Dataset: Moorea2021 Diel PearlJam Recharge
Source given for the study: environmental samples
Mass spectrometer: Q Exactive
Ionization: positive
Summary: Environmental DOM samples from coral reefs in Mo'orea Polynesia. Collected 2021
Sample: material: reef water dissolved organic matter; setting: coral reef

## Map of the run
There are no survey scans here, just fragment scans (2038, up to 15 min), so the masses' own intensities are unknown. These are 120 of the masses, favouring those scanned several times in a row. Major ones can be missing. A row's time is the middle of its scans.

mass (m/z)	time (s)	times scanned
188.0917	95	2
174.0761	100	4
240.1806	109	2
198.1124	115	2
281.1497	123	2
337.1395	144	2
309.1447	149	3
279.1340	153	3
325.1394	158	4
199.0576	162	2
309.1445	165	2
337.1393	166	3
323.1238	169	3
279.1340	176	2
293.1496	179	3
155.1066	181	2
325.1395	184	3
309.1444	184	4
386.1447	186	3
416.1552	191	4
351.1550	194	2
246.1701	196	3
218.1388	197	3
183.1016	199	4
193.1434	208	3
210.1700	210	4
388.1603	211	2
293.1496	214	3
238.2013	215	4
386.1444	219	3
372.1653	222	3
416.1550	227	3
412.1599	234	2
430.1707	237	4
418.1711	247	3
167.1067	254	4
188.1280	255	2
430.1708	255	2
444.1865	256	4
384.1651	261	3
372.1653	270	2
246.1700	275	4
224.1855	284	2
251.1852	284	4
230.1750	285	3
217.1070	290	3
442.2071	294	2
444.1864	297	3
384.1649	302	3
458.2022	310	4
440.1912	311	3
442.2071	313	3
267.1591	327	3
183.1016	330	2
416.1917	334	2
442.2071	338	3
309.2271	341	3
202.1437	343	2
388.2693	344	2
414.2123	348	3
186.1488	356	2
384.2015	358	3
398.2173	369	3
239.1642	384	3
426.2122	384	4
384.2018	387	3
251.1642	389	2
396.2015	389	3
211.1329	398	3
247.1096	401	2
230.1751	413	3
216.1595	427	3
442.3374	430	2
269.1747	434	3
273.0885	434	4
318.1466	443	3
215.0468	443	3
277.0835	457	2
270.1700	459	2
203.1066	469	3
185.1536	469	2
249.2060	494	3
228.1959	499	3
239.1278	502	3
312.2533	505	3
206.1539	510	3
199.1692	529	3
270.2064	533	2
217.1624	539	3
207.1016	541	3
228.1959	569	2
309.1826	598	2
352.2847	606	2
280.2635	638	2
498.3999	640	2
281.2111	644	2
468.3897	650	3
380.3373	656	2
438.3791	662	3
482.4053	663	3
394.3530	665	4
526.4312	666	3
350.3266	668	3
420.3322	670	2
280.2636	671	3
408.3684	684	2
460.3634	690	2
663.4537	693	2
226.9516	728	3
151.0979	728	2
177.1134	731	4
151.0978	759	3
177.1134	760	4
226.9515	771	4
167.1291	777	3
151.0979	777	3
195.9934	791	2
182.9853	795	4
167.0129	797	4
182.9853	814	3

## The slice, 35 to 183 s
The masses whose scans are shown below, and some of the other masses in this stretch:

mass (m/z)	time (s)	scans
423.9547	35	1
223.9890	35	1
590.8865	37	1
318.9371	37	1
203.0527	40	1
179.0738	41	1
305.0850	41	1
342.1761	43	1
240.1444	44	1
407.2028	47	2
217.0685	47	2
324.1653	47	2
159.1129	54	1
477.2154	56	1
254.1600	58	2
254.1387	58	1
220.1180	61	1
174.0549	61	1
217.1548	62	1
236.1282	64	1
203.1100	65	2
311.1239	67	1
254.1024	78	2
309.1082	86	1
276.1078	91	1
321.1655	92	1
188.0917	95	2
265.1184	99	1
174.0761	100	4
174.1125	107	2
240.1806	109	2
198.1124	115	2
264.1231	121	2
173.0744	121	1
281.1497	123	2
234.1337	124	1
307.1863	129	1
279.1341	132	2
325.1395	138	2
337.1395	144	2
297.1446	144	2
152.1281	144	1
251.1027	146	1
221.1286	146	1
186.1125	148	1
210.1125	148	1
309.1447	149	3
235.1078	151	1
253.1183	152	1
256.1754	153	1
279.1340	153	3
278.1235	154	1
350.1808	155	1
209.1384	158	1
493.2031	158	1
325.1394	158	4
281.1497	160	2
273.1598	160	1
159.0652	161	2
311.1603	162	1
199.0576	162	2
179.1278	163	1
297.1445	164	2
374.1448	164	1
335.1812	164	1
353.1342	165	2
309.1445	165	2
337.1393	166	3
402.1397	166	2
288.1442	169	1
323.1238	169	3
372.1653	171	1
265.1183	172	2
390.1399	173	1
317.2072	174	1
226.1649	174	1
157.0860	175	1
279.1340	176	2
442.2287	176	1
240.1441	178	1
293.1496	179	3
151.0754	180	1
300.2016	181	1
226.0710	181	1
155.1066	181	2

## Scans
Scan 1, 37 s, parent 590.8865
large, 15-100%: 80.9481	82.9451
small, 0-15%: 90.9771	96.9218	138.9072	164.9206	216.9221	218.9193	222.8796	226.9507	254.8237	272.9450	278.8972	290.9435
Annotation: Reads as inorganic or metal-containing ion.

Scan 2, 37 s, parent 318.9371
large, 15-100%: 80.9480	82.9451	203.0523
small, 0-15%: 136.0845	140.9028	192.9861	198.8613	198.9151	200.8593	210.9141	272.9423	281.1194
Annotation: Reads as inorganic or metal-containing ion.

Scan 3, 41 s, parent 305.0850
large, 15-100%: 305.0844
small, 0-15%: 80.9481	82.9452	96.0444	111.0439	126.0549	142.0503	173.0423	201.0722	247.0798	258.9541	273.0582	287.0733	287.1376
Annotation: Ion formula probably C10H18NaO9+. This ion alone may not settle the call.

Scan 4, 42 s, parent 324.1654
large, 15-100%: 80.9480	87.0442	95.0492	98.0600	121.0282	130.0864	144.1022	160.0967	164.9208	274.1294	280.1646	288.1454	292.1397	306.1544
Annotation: Fragments: 306.1544 C13H24NO7+, 292.1397 C12H22NO7+. Composition C13H26NO8+; not identified further.

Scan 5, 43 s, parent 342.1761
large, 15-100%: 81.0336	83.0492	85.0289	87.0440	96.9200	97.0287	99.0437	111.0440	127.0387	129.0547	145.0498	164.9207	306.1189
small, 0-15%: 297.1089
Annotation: Fragment formulas: 129.0547 C6H9O3+, 85.0289 C4H5O2+. Likely formula C13H24O9 ([M+NH4]+, ion C13H28NO9+).

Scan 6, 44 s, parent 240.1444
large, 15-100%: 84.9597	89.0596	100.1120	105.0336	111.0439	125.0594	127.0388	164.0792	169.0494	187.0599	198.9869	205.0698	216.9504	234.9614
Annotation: Ion formula probably C9H22NO6+. This spectrum alone may not be enough to confirm it.

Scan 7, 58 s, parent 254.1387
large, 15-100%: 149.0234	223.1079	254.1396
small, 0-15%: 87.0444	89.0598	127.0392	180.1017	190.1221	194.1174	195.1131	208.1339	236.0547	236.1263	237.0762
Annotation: Ion formula probably C13H20NO4+. This ion alone may not settle the call.

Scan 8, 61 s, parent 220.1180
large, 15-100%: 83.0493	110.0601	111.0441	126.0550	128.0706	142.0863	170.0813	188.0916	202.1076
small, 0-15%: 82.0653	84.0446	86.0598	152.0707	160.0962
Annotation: Assigned product ions: 170.0813 C8H12NO3+, 128.0706 C6H10NO2+, 111.0441 C6H7O2+. Likely formula C9H17NO5 ([M+H]+, ion C9H18NO5+).

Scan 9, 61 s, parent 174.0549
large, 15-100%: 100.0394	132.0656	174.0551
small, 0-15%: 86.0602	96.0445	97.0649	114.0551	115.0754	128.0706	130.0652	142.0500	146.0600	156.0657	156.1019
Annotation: Assigned product ions: 146.0600 C9H8NO+, 130.0652 C9H8N+. Composition C10H8NO2+; not identified further.

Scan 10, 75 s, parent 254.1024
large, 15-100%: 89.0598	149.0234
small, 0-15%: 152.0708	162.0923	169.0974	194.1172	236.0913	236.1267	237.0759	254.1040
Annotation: Assigned product ions: 149.0234 C8H5O3+, 89.0598 C4H9O2+. Composition C12H16NO5+; not identified further.
Candidates for C12H12O5 [M+NH4]+, with the chance of each:
- O=C1OCCOCCOC(=O)c2ccccc21 (0.23)
- none of these (0.77)

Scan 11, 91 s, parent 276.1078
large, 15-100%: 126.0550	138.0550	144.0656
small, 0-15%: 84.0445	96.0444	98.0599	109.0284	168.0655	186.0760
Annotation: Fragments: 168.0655 C8H10NO3+, 144.0656 C6H10NO3+, 138.0550 C7H8NO2+, 126.0550 C6H8NO2+. Composition C11H18NO7+; not identified further.

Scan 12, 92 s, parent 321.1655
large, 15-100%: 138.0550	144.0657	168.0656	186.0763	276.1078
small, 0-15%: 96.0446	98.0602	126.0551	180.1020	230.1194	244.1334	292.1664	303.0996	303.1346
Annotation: Peaks explained: 276.1078 C11H18NO7+, 186.0763 C8H12NO4+, 138.0550 C7H8NO2+. Composition C13H25N2O7+; not identified further.

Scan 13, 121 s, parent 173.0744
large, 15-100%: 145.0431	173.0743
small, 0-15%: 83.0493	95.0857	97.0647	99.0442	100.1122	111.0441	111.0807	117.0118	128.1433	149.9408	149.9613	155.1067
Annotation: Fragment formulas: 145.0431 C5H9N2OS+, 117.0118 C3H5N2OS+. Likely formula C7H12N2OS ([M+H]+, ion C7H13N2OS+).

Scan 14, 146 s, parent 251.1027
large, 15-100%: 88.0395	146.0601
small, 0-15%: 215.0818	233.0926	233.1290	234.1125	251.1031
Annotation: Fragment formulas: 146.0601 C9H8NO+, 88.0395 C3H6NO2+. Composition C12H15N2O4+; not identified further.

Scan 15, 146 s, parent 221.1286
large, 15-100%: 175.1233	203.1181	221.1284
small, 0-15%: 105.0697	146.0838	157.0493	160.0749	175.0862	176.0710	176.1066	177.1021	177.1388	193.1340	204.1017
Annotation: Peaks explained: 203.1181 C12H15N2O+, 193.1340 C11H17N2O+, 175.1233 C11H15N2+. Likely formula C12H16N2O2 ([M+H]+, ion C12H17N2O2+).

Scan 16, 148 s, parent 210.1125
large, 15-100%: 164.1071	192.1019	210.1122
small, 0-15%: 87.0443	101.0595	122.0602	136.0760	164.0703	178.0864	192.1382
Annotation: Peaks explained: 192.1019 C11H14NO2+, 164.1071 C10H14NO+. Likely formula C11H15NO3 ([M+H]+, ion C11H16NO3+).
Candidates for C11H15NO3 [M+H]+, with the chance of each:
- C=CC1C(O)OC=C2C(=O)N(C)CCC21 (0.12)
- 1-methyl-2-oxo-1-azaspiro[4.5]dec-6-ene-9-carboxylic acid, CN1C(=O)CCC12C=CCC(C(=O)O)C2 (0.05)
- none of these (0.83)

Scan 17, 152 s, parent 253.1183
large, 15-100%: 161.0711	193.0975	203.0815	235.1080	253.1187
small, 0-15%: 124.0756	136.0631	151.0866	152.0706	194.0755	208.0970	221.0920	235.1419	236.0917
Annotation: Peaks explained: 236.0917 C12H14NO4+, 235.1080 C12H15N2O3+, 203.0815 C11H11N2O2+, 193.0975 C10H13N2O2+, 161.0711 C9H9N2O+, 151.0866 C8H11N2O+. Likely formula C12H16N2O4 ([M+H]+, ion C12H17N2O4+).

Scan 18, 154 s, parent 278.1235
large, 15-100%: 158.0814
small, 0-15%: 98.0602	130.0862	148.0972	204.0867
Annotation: Fragments: 204.0867 C8H14NO5+, 158.0814 C7H12NO3+. Likely formula C11H19NO7 ([M+H]+, ion C11H20NO7+).

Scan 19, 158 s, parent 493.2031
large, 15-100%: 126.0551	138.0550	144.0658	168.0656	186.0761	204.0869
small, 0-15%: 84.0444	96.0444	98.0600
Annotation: Fragment formulas: 204.0869 C8H14NO5+, 186.0761 C8H12NO4+, 168.0656 C8H10NO3+, 138.0550 C7H8NO2+. Composition C20H33N2O12+; not identified further.

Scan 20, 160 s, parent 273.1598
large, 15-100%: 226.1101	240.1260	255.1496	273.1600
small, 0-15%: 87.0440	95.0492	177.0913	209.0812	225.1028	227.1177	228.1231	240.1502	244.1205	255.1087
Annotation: Peaks explained: 255.1496 C16H19N2O+, 227.1177 C14H15N2O+. Likely formula C16H20N2O2 ([M+H]+, ion C16H21N2O2+).

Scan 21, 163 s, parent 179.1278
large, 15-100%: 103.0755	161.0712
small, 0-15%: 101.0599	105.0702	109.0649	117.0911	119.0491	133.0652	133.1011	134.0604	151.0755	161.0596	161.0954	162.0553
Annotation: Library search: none. Tentative formulas, best first: C8H19O4+ 0.47. Small ions: 117.0911 C6H13O2+, 103.0755 C5H11O2+.

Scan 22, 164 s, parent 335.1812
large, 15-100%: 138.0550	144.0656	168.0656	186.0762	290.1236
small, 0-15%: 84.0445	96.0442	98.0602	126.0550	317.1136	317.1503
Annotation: Fragment formulas: 186.0762 C8H12NO4+, 138.0550 C7H8NO2+. Ion formula probably C14H27N2O7+.

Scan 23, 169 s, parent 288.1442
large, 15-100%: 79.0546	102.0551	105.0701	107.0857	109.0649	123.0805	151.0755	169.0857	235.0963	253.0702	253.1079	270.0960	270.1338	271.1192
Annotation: Assigned product ions: 270.1338 C13H20NO5+, 253.1079 C13H17O5+, 151.0755 C9H11O2+, 109.0649 C7H9O+, 107.0857 C8H11+, 105.0701 C8H9+. Composition C13H22NO6+; not identified further.

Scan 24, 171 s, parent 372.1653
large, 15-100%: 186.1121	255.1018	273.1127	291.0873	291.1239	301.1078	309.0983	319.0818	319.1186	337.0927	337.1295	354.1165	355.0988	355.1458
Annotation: Assigned product ions: 319.1186 C17H19O6+, 301.1078 C17H17O5+, 291.0873 C15H15O6+, 273.1127 C16H17O4+. Composition C17H26NO8+; not identified further.

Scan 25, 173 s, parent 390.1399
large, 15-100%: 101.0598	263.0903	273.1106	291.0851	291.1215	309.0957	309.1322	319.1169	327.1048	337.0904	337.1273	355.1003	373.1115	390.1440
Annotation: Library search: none. Formula: undetermined. Small ions: 101.0598 C5H9O2+.

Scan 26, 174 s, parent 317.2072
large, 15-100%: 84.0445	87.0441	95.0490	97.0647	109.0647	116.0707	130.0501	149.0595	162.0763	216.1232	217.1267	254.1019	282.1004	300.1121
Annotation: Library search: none. Formula: undetermined. Small ions: 162.0763 C6H12NO4+, 130.0501 C5H8NO3+, 116.0707 C5H10NO2+, 97.0647 C6H9O+, 84.0445 C4H6NO+. Possible markers: 84.0445 (glutamate or glutamine fragment).

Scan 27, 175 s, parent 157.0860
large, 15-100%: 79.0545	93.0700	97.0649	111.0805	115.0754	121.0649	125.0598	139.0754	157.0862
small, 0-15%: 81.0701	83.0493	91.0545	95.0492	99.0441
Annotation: Assigned product ions: 139.0754 C8H11O2+, 115.0754 C6H11O2+, 111.0805 C7H11O+, 97.0649 C6H9O+, 93.0700 C7H9+, 79.0545 C6H7+. Likely formula C8H12O3 ([M+H]+, ion C8H13O3+).
Candidates for C8H12O3 [M+H]+, with the chance of each:
- 4-(3-oxobutyl)oxolan-2-one, CC(=O)CCC1COC(=O)C1 (0.14)
- 5-(3-oxobutyl)oxolan-2-one, CC(=O)CCC1CCC(=O)O1 (0.07)
- 5,5-dimethyl-3,3a,6,6a-tetrahydrofuro[3,2-b]furan-2-one, CC1(C)CC2OC(=O)CC2O1 (0.06)
- none of these (0.73)

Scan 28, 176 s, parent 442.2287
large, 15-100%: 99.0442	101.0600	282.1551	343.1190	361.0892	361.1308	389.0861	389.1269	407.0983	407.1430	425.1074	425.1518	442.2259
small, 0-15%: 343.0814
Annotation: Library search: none. Formula: undetermined. Small ions: 101.0600 C5H9O2+, 99.0442 C5H7O2+.

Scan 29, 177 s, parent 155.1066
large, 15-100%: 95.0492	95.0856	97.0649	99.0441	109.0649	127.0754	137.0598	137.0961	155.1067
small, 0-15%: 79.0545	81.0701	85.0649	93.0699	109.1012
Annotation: Fragment formulas: 127.0754 C7H11O2+, 99.0441 C5H7O2+, 97.0649 C6H9O+, 95.0856 C7H11+. Likely formula C9H14O2 ([M+H]+, ion C9H15O2+).
Candidates for C9H14O2 [M+H]+, with the chance of each:
- 4-Oxo-2-nonenal, CCCCCC(=O)C=CC=O (0.09)
- 3Z-Nonen-2,5-dione, CCCCC(=O)C=CC(C)=O (0.06)
- 5-pentyl-3H-furan-2-one, CCCCCC1=CCC(=O)O1 (0.05)
- (5-butylfuran-2-yl)methanol, CCCCc1ccc(CO)o1 (0.03)
- none of these (0.77)

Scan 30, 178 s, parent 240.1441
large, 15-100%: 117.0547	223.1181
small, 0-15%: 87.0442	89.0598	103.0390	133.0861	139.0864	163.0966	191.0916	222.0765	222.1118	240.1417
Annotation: Composition C9H22NO6+; not identified further.

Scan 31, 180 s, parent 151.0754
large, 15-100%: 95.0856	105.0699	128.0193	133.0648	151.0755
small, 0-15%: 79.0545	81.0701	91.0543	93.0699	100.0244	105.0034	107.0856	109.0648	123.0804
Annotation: Peaks explained: 133.0648 C9H9O+, 123.0804 C8H11O+, 109.0648 C7H9O+, 107.0856 C8H11+, 105.0699 C8H9+, 95.0856 C7H11+. Composition C9H11O2+; not identified further.

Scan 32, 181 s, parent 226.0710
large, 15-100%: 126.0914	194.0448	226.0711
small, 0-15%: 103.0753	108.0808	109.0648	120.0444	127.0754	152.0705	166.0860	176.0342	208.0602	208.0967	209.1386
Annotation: Likely formula C10H11NO5 ([M+H]+, ion C10H12NO5+). A better scan would help confirm this.

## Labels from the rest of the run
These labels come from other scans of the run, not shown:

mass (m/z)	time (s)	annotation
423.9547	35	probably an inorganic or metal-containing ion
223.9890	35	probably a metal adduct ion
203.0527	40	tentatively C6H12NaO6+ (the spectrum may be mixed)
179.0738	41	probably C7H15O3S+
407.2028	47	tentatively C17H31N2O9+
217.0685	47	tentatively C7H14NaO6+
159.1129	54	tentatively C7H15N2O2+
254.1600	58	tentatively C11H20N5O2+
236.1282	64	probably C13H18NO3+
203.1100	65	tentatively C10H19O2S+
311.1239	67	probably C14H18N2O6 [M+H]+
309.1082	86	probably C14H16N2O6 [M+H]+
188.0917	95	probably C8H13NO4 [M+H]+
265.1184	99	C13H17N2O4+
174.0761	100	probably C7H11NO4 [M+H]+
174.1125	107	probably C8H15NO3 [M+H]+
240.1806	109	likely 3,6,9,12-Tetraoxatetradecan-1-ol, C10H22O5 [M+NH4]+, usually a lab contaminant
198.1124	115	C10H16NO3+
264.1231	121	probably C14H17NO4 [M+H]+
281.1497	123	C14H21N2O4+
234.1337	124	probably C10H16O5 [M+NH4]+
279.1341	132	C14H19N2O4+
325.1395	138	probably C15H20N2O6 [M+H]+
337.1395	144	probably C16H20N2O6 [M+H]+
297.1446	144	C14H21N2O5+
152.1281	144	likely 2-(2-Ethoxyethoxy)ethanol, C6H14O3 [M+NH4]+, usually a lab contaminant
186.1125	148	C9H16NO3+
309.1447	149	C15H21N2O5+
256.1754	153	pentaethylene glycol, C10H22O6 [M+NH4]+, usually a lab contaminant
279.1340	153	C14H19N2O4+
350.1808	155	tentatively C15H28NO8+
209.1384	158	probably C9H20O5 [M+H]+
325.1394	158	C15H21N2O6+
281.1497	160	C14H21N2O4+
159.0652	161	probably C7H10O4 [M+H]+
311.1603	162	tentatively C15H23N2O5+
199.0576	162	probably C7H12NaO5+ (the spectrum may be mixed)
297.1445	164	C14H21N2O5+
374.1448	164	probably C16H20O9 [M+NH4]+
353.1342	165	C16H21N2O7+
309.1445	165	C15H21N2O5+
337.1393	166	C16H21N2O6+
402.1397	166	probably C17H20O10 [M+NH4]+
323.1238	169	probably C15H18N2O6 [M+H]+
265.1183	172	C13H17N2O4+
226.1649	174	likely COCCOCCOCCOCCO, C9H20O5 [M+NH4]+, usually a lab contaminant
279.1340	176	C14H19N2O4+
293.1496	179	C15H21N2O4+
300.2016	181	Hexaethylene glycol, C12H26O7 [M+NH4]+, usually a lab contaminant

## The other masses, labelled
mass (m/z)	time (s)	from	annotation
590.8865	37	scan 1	probably an inorganic or metal-containing ion
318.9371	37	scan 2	probably an inorganic or metal-containing ion
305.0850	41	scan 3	tentatively C10H18NaO9+
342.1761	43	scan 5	probably C13H24O9 [M+NH4]+
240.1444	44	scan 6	tentatively C9H22NO6+
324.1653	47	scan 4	C13H26NO8+
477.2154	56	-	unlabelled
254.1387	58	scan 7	tentatively C13H20NO4+
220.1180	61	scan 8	probably C9H17NO5 [M+H]+
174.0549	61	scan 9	probably C10H8NO2+
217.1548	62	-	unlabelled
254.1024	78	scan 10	C12H16NO5+
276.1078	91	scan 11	C11H18NO7+
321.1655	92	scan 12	C13H25N2O7+
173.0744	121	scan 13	probably C7H12N2OS [M+H]+
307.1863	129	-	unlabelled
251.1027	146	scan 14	C12H15N2O4+
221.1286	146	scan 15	probably C12H16N2O2 [M+H]+
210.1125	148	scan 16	probably C11H15NO3 [M+H]+
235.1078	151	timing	probably [M+H-H2O]+ of the molecule that gives 253.1183 (C12H16N2O4)
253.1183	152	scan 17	probably C12H16N2O4 [M+H]+
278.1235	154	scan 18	probably C11H19NO7 [M+H]+
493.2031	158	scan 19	C20H33N2O12+
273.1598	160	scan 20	probably C16H20N2O2 [M+H]+
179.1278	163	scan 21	unlabelled
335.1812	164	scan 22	tentatively C14H27N2O7+
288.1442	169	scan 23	C13H22NO6+
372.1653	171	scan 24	C17H26NO8+
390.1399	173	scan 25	unlabelled
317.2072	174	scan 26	unlabelled
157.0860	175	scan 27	probably C8H12O3 [M+H]+
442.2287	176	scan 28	unlabelled
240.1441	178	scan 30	C9H22NO6+
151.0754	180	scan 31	C9H11O2+
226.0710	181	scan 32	probably C10H11NO5 [M+H]+
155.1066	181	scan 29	probably C9H14O2 [M+H]+

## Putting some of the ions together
- At 152 s, 2 masses probably come from one molecule, C12H16N2O4: 253.1183 [M+H]+ and 235.1078 [M+H-H2O]+.